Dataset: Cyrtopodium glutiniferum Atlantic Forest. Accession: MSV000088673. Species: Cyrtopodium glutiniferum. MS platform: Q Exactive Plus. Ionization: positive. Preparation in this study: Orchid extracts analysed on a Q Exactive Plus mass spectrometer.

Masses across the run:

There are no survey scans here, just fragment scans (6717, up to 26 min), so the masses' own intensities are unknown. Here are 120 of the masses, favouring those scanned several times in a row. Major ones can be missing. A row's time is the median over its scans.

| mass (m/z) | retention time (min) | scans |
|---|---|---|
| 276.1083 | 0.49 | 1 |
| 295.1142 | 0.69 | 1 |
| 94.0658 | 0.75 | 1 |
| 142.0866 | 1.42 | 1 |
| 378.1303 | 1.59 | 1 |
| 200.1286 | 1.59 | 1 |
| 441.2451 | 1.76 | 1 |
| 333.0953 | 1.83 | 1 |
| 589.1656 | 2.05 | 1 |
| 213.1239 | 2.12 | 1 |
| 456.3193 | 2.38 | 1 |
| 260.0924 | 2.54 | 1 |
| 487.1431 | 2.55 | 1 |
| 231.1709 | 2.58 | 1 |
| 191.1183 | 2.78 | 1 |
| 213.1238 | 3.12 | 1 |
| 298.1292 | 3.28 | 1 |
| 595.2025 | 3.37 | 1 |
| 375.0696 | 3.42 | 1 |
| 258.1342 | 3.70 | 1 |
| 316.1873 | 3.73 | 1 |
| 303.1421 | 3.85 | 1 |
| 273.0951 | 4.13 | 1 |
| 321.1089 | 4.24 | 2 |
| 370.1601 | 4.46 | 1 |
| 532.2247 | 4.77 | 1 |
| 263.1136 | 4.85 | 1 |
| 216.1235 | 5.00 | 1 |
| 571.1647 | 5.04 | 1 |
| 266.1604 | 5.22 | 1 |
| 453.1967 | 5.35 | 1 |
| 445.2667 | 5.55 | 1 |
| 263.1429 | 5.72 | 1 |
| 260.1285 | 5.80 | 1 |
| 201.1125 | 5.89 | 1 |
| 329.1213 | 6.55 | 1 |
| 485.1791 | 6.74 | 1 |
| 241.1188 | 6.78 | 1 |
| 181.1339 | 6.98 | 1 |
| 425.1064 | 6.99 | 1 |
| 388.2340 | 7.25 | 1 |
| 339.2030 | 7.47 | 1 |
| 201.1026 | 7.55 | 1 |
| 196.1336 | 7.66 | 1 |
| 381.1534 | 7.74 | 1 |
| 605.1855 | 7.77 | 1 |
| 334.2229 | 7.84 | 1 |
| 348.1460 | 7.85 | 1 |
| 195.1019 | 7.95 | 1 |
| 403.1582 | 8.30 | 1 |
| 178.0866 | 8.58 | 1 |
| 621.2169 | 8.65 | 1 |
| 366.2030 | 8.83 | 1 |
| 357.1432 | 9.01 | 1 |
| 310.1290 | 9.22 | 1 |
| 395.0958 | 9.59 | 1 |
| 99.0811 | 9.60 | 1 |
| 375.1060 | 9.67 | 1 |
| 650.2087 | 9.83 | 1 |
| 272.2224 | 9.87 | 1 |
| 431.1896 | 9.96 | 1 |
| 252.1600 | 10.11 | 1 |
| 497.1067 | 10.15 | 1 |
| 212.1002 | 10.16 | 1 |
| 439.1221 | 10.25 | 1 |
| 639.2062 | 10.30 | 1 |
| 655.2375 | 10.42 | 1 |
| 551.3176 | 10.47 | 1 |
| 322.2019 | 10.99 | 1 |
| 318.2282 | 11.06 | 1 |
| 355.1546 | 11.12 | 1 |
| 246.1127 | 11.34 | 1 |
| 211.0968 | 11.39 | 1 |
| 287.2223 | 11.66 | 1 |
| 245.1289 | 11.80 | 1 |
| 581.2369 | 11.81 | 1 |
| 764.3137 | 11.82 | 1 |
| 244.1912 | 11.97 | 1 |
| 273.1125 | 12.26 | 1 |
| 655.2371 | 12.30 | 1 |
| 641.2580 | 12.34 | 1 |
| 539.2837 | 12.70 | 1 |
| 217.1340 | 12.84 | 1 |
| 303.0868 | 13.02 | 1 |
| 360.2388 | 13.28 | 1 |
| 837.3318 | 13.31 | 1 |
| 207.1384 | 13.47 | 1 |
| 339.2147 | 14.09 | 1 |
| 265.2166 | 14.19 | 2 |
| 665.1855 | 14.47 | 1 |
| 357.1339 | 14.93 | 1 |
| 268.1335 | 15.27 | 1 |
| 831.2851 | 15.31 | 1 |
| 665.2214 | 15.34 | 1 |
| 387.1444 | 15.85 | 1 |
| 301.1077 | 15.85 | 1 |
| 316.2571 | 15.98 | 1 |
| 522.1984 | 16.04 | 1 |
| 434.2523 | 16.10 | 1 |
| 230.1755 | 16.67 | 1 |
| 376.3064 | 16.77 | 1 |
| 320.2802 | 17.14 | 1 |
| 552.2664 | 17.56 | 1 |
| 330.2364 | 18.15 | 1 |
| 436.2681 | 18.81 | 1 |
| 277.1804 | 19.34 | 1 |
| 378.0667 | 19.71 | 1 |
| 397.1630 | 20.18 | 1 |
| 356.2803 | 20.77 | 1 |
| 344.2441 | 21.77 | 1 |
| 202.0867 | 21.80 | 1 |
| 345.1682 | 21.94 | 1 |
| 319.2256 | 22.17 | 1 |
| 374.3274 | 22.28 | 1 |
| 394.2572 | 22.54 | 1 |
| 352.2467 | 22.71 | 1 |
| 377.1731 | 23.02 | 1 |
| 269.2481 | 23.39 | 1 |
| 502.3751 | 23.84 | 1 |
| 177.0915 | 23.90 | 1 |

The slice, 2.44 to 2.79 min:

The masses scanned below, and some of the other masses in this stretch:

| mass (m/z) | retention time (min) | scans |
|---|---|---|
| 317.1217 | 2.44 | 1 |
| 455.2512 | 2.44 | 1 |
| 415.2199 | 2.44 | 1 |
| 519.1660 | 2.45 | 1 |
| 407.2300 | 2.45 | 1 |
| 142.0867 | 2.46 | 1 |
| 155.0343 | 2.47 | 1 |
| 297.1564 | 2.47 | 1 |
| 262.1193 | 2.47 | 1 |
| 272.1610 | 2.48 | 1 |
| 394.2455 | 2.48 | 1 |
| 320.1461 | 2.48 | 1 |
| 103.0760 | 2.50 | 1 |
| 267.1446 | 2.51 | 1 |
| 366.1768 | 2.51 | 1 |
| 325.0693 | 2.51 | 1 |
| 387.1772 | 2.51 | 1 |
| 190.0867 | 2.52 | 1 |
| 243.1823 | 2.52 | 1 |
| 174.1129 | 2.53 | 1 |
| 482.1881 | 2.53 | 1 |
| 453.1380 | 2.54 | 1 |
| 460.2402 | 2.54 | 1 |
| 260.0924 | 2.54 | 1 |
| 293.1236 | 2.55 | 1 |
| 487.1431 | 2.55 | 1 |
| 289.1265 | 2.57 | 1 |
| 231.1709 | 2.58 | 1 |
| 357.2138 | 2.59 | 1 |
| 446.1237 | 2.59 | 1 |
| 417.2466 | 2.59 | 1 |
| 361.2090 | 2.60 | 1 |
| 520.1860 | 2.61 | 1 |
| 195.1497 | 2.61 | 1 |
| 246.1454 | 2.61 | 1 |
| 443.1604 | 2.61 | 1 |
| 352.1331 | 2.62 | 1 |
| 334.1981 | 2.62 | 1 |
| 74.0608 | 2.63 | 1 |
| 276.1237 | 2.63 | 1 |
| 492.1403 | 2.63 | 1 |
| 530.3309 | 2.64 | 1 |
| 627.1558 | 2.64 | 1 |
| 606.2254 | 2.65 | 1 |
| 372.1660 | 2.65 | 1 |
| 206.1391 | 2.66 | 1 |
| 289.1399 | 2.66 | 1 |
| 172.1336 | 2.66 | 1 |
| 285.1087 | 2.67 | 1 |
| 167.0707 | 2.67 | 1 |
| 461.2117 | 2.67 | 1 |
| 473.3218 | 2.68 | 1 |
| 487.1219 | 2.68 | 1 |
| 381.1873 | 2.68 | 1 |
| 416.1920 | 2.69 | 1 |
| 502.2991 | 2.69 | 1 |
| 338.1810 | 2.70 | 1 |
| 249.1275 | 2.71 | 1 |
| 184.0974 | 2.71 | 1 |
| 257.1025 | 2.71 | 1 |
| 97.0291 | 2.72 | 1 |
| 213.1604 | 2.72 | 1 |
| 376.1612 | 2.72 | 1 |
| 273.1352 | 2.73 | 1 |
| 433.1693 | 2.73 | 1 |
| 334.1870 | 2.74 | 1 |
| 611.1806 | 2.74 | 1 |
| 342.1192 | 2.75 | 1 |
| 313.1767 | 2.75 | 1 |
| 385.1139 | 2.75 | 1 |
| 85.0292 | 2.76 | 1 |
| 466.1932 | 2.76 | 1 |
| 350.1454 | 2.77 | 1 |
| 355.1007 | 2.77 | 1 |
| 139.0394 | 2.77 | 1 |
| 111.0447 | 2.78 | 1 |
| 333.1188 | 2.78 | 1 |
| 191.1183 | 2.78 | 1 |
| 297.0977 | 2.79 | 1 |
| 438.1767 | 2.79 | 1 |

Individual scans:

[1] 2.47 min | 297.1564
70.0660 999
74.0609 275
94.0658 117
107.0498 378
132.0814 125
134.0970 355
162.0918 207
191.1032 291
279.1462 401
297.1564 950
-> Tentative composition C13H21N4O4+.
Possible structures for C13H20N4O4 [M+H]+ (probability):
  13% CNC(=N)NCCCC(C(=O)O)n1c(C=O)ccc1CO (in silico)
  87% not listed
Peaks:
  70.0660: C4H8N+
  74.0609: C3H8NO+
  94.0658: C6H8N+
  107.0498: C7H7O+
  132.0814: C9H10N+
  134.0970: C9H12N+
  162.0918: C10H12NO+
  191.1032: C7H15N2O4+
  279.1462: C13H19N4O3+ (H2O lost)
  297.1564: C13H21N4O4+ (precursor)

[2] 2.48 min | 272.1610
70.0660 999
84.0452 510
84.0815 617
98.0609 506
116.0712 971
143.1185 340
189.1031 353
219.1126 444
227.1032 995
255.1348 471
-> Ion formula C12H22N3O4+; adduct and structure open.
Peaks:
  70.0660: C4H8N+
  84.0452: C4H6NO+
  84.0815: C5H10N+
  98.0609: C5H8NO+
  116.0712: C5H10NO2+
  143.1185: C7H15N2O+
  189.1031: C11H13N2O+
  227.1032: C10H15N2O4+ (C2H7N lost)
  255.1348: C12H19N2O4+ (NH3 lost)

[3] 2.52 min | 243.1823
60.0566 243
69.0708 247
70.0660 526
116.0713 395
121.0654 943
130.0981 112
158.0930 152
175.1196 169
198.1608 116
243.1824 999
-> Ion C11H23N4O2+, likely [M+H]+ of C11H22N4O2; structure open. Likely class: Carboxylic acids and derivatives.
Possible structures for C11H22N4O2 [M+H]+ (probability):
  50% CC(C)=CCN=C(N)NCCCC(N)C(=O)O
  3% CC(C)=CCN(CCCC(N)C(=O)O)C(=N)N (in silico)
  47% not listed
Peaks:
  69.0708: C5H9+
  70.0660: C4H8N+
  116.0713: C5H10NO2+
  121.0654: C8H9O+
  130.0981: C5H12N3O+
  158.0930: C6H12N3O2+ (C5H11N lost)
  175.1196: C6H15N4O2+ (C5H8 lost)
  198.1608: C10H20N3O+ (CH3NO lost)
  243.1824: C11H23N4O2+ (precursor)

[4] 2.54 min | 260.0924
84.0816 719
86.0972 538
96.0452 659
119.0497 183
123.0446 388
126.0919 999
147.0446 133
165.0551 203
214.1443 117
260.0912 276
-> Best formula C14H13NO4 as [M+H]+; not identified further.
Peaks:
  96.0452: C5H6NO+
  119.0497: C8H7O+
  123.0446: C7H7O2+
  147.0446: C9H7O2+
  165.0551: C9H9O3+ (C5H5NO lost)
  260.0912: C14H14NO4+ (precursor)

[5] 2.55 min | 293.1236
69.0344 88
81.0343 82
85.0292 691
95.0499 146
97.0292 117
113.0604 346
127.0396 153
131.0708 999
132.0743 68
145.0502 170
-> Ion formula C12H21O8+; adduct and structure open.
Peaks:
  69.0344: C4H5O+
  81.0343: C5H5O+
  85.0292: C4H5O2+
  95.0499: C6H7O+
  97.0292: C5H5O2+
  113.0604: C6H9O2+
  127.0396: C6H7O3+
  131.0708: C6H11O3+
  145.0502: C6H9O4+

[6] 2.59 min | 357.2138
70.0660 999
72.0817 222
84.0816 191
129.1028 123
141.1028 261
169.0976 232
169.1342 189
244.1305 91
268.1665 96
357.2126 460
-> Ion C16H29N4O5+, likely [M+H]+ of C16H28N4O5; structure open. Likely class: Polypeptides.
Possible structures for C16H28N4O5 [M+H]+ (probability):
  19% CC(N)C(=O)N1CCCC1C(=O)NC(C(=O)NC(C)C(=O)O)C(C)C (in silico)
  81% not listed
Peaks:
  70.0660: C4H8N+
  72.0817: C4H10N+
  84.0816: C5H10N+
  129.1028: C6H13N2O+
  141.1028: C7H13N2O+
  169.0976: C8H13N2O2+
  169.1342: C9H17N2O+
  244.1305: C10H18N3O4+
  268.1665: C13H22N3O3+ (C3H7NO2 lost)
  357.2126: C16H29N4O5+ (precursor)

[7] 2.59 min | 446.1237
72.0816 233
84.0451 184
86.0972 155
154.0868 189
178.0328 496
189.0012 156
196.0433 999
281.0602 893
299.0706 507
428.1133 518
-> Ion C17H24N3O9S+, likely [M+H]+ of C17H23N3O9S; structure open. Likely class: Carboxylic acids and derivatives.
Peaks:
  72.0816: C4H10N+
  84.0451: C4H6NO+
  86.0972: C5H12N+
  154.0868: C8H12NO2+
  178.0328: C9H8NOS+
  196.0433: C9H10NO2S+
  281.0602: C12H13N2O4S+
  299.0706: C12H15N2O5S+

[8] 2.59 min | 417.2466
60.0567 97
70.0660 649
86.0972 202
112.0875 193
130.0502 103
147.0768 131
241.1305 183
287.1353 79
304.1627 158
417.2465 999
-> Tentatively Arg-Glu-Ile, CCC(C)C(NC(=O)C(CCC(=O)O)NC(=O)C(N)CCCN=C(N)N)C(=O)O or a related isomer (C17H32N6O6, [M+H]+). Likely class: Polypeptides.
Possible structures for C17H32N6O6 [M+H]+ (probability):
  18% Arg-Glu-Ile, CCC(C)C(NC(=O)C(CCC(=O)O)NC(=O)C(N)CCCN=C(N)N)C(=O)O
  11% Arg-Glu-Leu, CC(C)CC(NC(=O)C(CCC(=O)O)NC(=O)C(N)CCCN=C(N)N)C(=O)O
  71% not listed
Peaks:
  70.0660: C4H8N+
  86.0972: C5H12N+
  112.0875: C5H10N3+
  130.0502: C5H8NO3+
  147.0768: C5H11N2O3+
  241.1305: C10H17N4O3+
  304.1627: C11H22N5O5+
  417.2465: C17H33N6O6+ (precursor)

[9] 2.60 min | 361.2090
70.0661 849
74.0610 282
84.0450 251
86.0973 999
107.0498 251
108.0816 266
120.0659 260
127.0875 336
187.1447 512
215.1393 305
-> Ion C15H29N4O6+, likely [M+H]+ of C15H28N4O6; structure open.
Peaks:
  70.0661: C4H8N+
  74.0610: C3H8NO+
  84.0450: C4H6NO+
  86.0973: C5H12N+
  107.0498: C7H7O+
  108.0816: C7H10N+
  120.0659: C4H10NO3+
  127.0875: C6H11N2O+
  187.1447: C9H19N2O2+

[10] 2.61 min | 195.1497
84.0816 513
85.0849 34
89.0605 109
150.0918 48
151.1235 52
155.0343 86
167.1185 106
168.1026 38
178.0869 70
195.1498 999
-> Tentative composition C11H19N2O+.
Peaks:
  84.0816: C5H10N+
  150.0918: C9H12NO+ (C2H7N lost)
  151.1235: C9H15N2+ (C2H4O lost)
  167.1185: C9H15N2O+ (C2H4 lost)
  195.1498: C11H19N2O+ (precursor)

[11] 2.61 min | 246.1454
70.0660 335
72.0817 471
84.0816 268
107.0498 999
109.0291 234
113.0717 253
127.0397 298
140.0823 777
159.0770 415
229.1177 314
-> Ion C10H20N3O4+, likely [M+H]+ of C10H19N3O4; structure open. Likely class: Carboxylic acids and derivatives.
Peaks:
  70.0660: C4H8N+
  72.0817: C4H10N+
  84.0816: C5H10N+
  107.0498: C7H7O+
  109.0291: C6H5O2+
  113.0717: C5H9N2O+
  127.0397: C6H7O3+
  140.0823: C6H10N3O+
  159.0770: C6H11N2O3+ (C4H9NO lost)

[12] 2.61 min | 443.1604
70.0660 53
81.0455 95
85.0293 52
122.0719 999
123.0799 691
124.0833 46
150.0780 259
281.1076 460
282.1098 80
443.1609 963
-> Tentative composition C18H27N4O7S+.
Possible structures for C18H26N4O7S [M+H]+ (probability):
  17% Cc1ncc(Cn2c(C)c(CCOC3OC(CO)C(O)C(O)C3O)sc2=O)c(N)n1 (in silico)
  83% not listed
Peaks:
  70.0660: C4H8N+
  81.0455: C4H5N2+
  85.0293: C4H5O2+
  122.0719: C6H8N3+
  123.0799: C6H9N3+•
  443.1609: C18H27N4O7S+ (precursor)

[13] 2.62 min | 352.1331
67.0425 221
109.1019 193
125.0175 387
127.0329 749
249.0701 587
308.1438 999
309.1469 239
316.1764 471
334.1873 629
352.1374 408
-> Losses from the precursor: CO2 to 308.1438. Small ions: 109.1019 C8H13+. Formula: undetermined. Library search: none.

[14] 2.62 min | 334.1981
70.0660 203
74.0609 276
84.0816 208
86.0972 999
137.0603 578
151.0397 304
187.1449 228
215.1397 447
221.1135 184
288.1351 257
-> Tentatively Ile-Thr-Thr, CCC(C)C(N)C(=O)NC(C(=O)NC(C(=O)O)C(C)O)C(C)O or a related isomer (C14H27N3O6, [M+H]+).
Peaks:
  70.0660: C4H8N+
  74.0609: C3H8NO+
  84.0816: C5H10N+
  86.0972: C5H12N+
  137.0603: C8H9O2+
  151.0397: C8H7O3+
  187.1449: C9H19N2O2+
  215.1397: C10H19N2O3+
  221.1135: C8H17N2O5+

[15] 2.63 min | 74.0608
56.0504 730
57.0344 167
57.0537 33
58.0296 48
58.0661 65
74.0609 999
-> Tentative composition C3H8NO+.
Possible structures for C3H7NO [M+H]+ (probability):
  15% 2-aminoprop-2-en-1-ol, C=C(N)CO
  11% N-Methylacetamide, CNC(C)=O
  9% Propanamide, CCC(N)=O
  8% 3-aminoprop-2-en-1-ol, NC=CCO
  7% Aminoacetone, CC(=O)CN
  50% not listed
Peaks:
  56.0504: C3H6N+ (H2O lost)
  57.0344: C3H5O+ (NH3 lost)
  58.0296: C2H4NO+ (CH4 lost)
  74.0609: C3H8NO+ (precursor)

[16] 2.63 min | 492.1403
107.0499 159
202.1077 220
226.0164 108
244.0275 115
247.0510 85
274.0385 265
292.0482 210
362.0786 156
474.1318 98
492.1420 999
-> Losses from the precursor: H2O to 474.1318. Small ions: 107.0499 C7H7O+. Formula: undetermined. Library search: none.

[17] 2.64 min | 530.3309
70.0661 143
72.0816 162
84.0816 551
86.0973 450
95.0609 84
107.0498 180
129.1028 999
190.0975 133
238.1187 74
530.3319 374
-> Small ions: 129.1028 C6H13N2O+, 107.0498 C7H7O+, 95.0609 C5H7N2+, 86.0973 C5H12N+, 84.0816 C5H10N+, 72.0816 C4H10N+. Often a marker: 86.0973 (leucine or isoleucine immonium), 84.0816 (lysine or pipecolate immonium); isomers are possible. Formula: undetermined. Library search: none.

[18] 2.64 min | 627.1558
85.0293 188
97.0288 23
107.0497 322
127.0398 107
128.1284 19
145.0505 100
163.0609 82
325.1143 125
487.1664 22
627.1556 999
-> Ion C22H36KO18+, likely [M+K]+ of C22H36O18; structure open. Another ion of the same compound would help confirm this.
Peaks:
  85.0293: C4H5O2+
  97.0288: C5H5O2+
  107.0497: C7H7O+
  127.0398: C6H7O3+
  145.0505: C6H9O4+
  163.0609: C6H11O5+
  325.1143: C12H21O10+
  627.1556: C22H36KO18+ (precursor)

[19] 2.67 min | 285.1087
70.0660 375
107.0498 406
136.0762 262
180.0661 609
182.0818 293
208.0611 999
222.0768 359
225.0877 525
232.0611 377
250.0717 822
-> Ion formula C12H17N2O6+; adduct and structure open.
Peaks:
  70.0660: C4H8N+
  107.0498: C7H7O+
  136.0762: C8H10NO+
  180.0661: C9H10NO3+
  182.0818: C9H12NO3+
  208.0611: C10H10NO4+ (C2H7NO2 lost)
  222.0768: C11H12NO4+ (CH5NO2 lost)
  225.0877: C10H13N2O4+ (C2H4O2 lost)
  232.0611: C12H10NO4+ (2 H2O + NH3 lost)
  250.0717: C12H12NO5+ (H2O + NH3 lost)

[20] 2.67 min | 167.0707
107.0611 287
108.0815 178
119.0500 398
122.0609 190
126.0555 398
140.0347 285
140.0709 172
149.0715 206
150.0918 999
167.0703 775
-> Ion formula C9H11O3+; adduct and structure open. May be an in-source fragment. Much of the strong signal is not assigned to this ion.

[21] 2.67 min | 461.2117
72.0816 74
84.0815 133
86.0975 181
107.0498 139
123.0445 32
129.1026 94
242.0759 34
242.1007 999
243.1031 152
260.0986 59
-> Comes out with scan 8, and the two masses fit one molecule, C17H32N6O6, as [M+H]+ there and [M+2Na-H]+ here. From this scan alone: Ion formula C18H34N2NaO10+; adduct and structure open.
Peaks:
  72.0816: C4H10N+
  84.0815: C5H10N+
  86.0975: C5H12N+
  107.0498: C7H7O+
  129.1026: C6H13N2O+
  242.1007: C9H17NNaO5+
  260.0986: C7H18NO9+

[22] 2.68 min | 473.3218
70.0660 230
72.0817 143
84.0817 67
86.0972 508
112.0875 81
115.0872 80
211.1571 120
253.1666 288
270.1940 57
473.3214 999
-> Small ions: 115.0872 C5H11N2O+, 112.0875 C5H10N3+, 86.0972 C5H12N+, 84.0817 C5H10N+, 72.0817 C4H10N+. Often a marker: 86.0972 (leucine or isoleucine immonium); isomers are possible. Formula: undetermined. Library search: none.

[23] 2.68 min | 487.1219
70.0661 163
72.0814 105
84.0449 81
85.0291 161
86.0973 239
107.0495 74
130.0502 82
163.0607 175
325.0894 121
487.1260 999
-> Small ions: 130.0502 C5H8NO3+, 107.0495 C7H7O+, 86.0973 C5H12N+, 85.0291 C4H5O2+, 84.0449 C4H6NO+, 72.0814 C4H10N+. Often a marker: 86.0973 (leucine or isoleucine immonium), 84.0449 (glutamate or glutamine fragment); isomers are possible. Formula: undetermined. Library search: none.

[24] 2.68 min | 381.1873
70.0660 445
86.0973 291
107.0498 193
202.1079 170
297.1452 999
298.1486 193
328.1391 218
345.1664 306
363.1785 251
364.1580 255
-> Ion C15H29N2O9+, likely [M+H]+ of C15H28N2O9; structure open.
Peaks:
  70.0660: C4H8N+
  86.0973: C5H12N+
  107.0498: C7H7O+
  202.1079: C9H16NO4+
  363.1785: C15H27N2O8+ (H2O lost)

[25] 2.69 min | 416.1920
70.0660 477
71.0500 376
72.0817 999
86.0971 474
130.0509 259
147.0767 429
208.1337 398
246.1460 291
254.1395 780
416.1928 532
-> Tentative composition C19H30NO9+.
Peaks:
  70.0660: C4H8N+
  71.0500: C4H7O+
  72.0817: C4H10N+
  86.0971: C5H12N+
  130.0509: C5H8NO3+
  208.1337: C12H18NO2+
  254.1395: C13H20NO4+
  416.1928: C19H30NO9+ (precursor)

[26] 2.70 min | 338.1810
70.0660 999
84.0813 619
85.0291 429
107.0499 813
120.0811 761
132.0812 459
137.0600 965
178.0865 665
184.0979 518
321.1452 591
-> Small ions: 132.0812 C9H10N+, 120.0811 C8H10N+, 107.0499 C7H7O+, 85.0291 C4H5O2+, 84.0813 C5H10N+, 70.0660 C4H8N+. Often a marker: 120.0811 (phenylalanine immonium), 84.0813 (lysine or pipecolate immonium), 70.0660 (proline immonium); isomers are possible. Candidate ion formulas, none certain: C14H28NO8+ 0.45. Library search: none.

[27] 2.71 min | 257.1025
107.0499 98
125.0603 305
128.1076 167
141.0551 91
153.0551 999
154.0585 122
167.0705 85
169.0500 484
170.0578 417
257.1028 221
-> Ion C12H17O6+, likely [M+H]+ of C12H16O6; structure open.
Peaks:
  107.0499: C7H7O+
  125.0603: C7H9O2+
  141.0551: C7H9O3+
  153.0551: C8H9O3+
  167.0705: C9H11O3+ (C3H6O3 lost)
  169.0500: C8H9O4+ (C4H8O2 lost)
  170.0578: C8H10O4+•
  257.1028: C12H17O6+ (precursor)

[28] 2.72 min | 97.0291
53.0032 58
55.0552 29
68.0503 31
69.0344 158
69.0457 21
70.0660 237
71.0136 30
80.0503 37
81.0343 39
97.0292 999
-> Losses from the precursor: CO to 69.0344. Small ions: 81.0343 C5H5O+, 71.0136 C3H3O2+. Formula: undetermined. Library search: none.

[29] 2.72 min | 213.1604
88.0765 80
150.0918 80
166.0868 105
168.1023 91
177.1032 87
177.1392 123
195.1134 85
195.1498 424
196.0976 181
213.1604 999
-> Tentative composition C11H21N2O2+.
Peaks:
  88.0765: C4H10NO+
  150.0918: C9H12NO+
  168.1023: C9H14NO2+ (C2H7N lost)
  177.1392: C11H17N2+ (2 H2O lost)
  195.1498: C11H19N2O+ (H2O lost)
  213.1604: C11H21N2O2+ (precursor)

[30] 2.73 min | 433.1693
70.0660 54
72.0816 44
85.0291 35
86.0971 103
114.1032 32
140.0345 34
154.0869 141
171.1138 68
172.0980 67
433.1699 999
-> Small ions: 172.0980 C8H14NO3+, 171.1138 C8H15N2O2+, 154.0869 C8H12NO2+, 114.1032 C5H12N3+, 86.0971 C5H12N+, 85.0291 C4H5O2+, 72.0816 C4H10N+, 70.0660 C4H8N+. Often a marker: 86.0971 (leucine or isoleucine immonium), 70.0660 (proline immonium); isomers are possible. Formula: undetermined. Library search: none.

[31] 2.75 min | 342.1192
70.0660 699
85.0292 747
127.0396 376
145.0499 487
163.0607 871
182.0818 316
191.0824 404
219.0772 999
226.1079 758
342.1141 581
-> Small ions: 163.0607 C6H11O5+, 127.0396 C6H7O3+, 85.0292 C4H5O2+. Often a marker: 163.0607 (hexose oxonium); isomers are possible. Formula: undetermined. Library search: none.

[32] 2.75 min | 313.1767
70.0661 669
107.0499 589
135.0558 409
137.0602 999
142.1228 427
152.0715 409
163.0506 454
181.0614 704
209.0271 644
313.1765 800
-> Tentative composition C15H25N2O5+. Another ion of the same compound would help confirm this.
Peaks:
  70.0661: C4H8N+
  107.0499: C7H7O+
  135.0558: C7H7N2O+
  137.0602: C8H9O2+
  142.1228: C8H16NO+
  152.0715: C8H10NO2+
  163.0506: C8H7N2O2+
  181.0614: C8H9N2O3+
  313.1765: C15H25N2O5+ (precursor)

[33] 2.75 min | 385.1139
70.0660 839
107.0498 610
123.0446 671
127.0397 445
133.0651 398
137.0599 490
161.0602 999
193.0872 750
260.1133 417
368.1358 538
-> Small ions: 133.0651 C9H9O+, 127.0397 C6H7O3+, 123.0446 C7H7O2+, 107.0498 C7H7O+. Formula: undetermined. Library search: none.

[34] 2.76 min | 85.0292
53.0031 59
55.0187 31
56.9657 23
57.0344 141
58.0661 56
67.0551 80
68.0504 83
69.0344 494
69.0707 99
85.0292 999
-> Tentative composition C4H5O2+.

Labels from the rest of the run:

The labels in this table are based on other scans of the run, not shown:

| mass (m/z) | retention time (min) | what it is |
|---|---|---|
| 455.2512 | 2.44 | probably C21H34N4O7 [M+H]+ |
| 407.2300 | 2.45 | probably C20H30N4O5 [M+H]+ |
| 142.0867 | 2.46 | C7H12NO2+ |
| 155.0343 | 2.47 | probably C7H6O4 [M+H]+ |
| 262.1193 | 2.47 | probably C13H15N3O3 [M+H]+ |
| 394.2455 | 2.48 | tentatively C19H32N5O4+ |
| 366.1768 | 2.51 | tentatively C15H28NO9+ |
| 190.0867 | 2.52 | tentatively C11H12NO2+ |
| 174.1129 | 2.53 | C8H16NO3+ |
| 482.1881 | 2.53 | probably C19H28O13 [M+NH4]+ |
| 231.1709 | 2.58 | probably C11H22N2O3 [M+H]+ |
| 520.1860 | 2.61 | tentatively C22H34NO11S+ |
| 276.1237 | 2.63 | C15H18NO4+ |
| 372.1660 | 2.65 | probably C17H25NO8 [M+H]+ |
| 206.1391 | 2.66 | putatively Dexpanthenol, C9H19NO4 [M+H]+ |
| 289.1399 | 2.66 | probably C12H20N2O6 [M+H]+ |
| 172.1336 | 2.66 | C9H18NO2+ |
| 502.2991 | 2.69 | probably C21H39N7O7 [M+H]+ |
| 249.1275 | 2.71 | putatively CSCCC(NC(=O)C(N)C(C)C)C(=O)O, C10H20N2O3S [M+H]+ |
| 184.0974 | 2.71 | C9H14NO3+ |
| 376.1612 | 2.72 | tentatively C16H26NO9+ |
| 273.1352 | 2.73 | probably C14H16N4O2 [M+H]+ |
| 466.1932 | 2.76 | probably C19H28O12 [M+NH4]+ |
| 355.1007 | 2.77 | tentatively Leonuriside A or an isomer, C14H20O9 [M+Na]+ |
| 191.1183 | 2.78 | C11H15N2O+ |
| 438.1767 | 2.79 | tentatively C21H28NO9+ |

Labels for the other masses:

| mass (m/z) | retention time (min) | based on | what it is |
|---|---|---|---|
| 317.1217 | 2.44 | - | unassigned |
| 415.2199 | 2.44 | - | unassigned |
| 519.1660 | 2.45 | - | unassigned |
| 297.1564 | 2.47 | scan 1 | tentatively C13H21N4O4+ |
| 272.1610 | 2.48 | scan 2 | C12H22N3O4+ |
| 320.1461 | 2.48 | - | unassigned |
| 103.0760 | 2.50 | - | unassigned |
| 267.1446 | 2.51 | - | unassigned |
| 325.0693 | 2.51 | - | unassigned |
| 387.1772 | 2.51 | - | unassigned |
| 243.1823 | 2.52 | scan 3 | probably C11H22N4O2 [M+H]+ |
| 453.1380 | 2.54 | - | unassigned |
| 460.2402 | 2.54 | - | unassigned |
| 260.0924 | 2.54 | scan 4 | probably C14H13NO4 [M+H]+ |
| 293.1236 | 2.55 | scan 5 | C12H21O8+ |
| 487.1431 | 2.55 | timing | probably [M+Na]+ of the molecule that gives 482.1881 (C19H28O13) |
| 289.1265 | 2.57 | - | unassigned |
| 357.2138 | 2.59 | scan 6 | probably C16H28N4O5 [M+H]+ |
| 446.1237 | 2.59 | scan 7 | probably C17H23N3O9S [M+H]+ |
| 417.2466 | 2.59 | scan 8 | tentatively Arg-Glu-Ile or an isomer, C17H32N6O6 [M+H]+ |
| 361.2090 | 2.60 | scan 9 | probably C15H28N4O6 [M+H]+ |
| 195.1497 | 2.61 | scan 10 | tentatively C11H19N2O+ |
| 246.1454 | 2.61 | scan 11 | probably C10H19N3O4 [M+H]+ |
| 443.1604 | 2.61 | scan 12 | tentatively C18H27N4O7S+ |
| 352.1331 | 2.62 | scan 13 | unassigned |
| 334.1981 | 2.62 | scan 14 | tentatively Ile-Thr-Thr or an isomer, C14H27N3O6 [M+H]+ |
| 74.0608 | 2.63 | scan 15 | tentatively C3H8NO+ |
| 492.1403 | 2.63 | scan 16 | unassigned |
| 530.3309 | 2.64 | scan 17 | unassigned |
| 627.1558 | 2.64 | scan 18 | probably C22H36O18 [M+K]+ |
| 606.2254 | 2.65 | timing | probably [M+NH4]+ of the molecule that gives 627.1558 (C22H36O18) |
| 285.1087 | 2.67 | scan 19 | C12H17N2O6+ |
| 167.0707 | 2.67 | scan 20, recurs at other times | probably C9H11O3+ (the spectrum may be mixed) (perhaps background, or a peak's tail) |
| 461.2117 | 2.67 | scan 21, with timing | C18H34N2NaO10+, though it may just be [M+2Na-H]+ of the molecule that gives 417.2466 (tentatively Arg-Glu-Ile or an isomer) |
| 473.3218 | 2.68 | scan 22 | unassigned |
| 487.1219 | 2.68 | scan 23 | unassigned |
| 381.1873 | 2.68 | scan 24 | probably C15H28N2O9 [M+H]+ |
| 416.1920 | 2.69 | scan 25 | tentatively C19H30NO9+ |
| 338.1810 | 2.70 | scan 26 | unassigned |
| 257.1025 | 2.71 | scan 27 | probably C12H16O6 [M+H]+ |
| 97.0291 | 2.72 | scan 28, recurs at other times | unassigned (perhaps background, or a peak's tail) |
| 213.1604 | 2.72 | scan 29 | tentatively C11H21N2O2+ |
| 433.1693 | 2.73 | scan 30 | unassigned |
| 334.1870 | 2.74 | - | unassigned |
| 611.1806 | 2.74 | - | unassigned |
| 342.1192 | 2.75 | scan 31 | unassigned |
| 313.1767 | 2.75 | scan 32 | tentatively C15H25N2O5+ |
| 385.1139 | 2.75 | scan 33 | unassigned |
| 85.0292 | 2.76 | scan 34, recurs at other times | tentatively C4H5O2+ (perhaps background, or a peak's tail) |
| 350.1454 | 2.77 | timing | probably [M+NH4]+ of the molecule that gives 355.1007 (tentatively Leonuriside A or an isomer) |
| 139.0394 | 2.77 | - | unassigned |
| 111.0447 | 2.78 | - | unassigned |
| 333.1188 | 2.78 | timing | probably [M+H]+ of the molecule that gives 355.1007 (tentatively Leonuriside A or an isomer) |
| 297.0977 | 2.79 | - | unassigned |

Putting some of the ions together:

- At 2.53 min, 2 masses probably come from one molecule, C19H28O13: 482.1881 [M+NH4]+ and 487.1431 [M+Na]+.
- At 2.64 min, 2 masses probably come from one molecule, C22H36O18: 627.1558 [M+K]+ and 606.2254 [M+NH4]+.
- At 2.77 min, 3 masses probably come from one molecule, tentatively Leonuriside A or an isomer (C14H20O9): 355.1007 [M+Na]+, 333.1188 [M+H]+ and 350.1454 [M+NH4]+.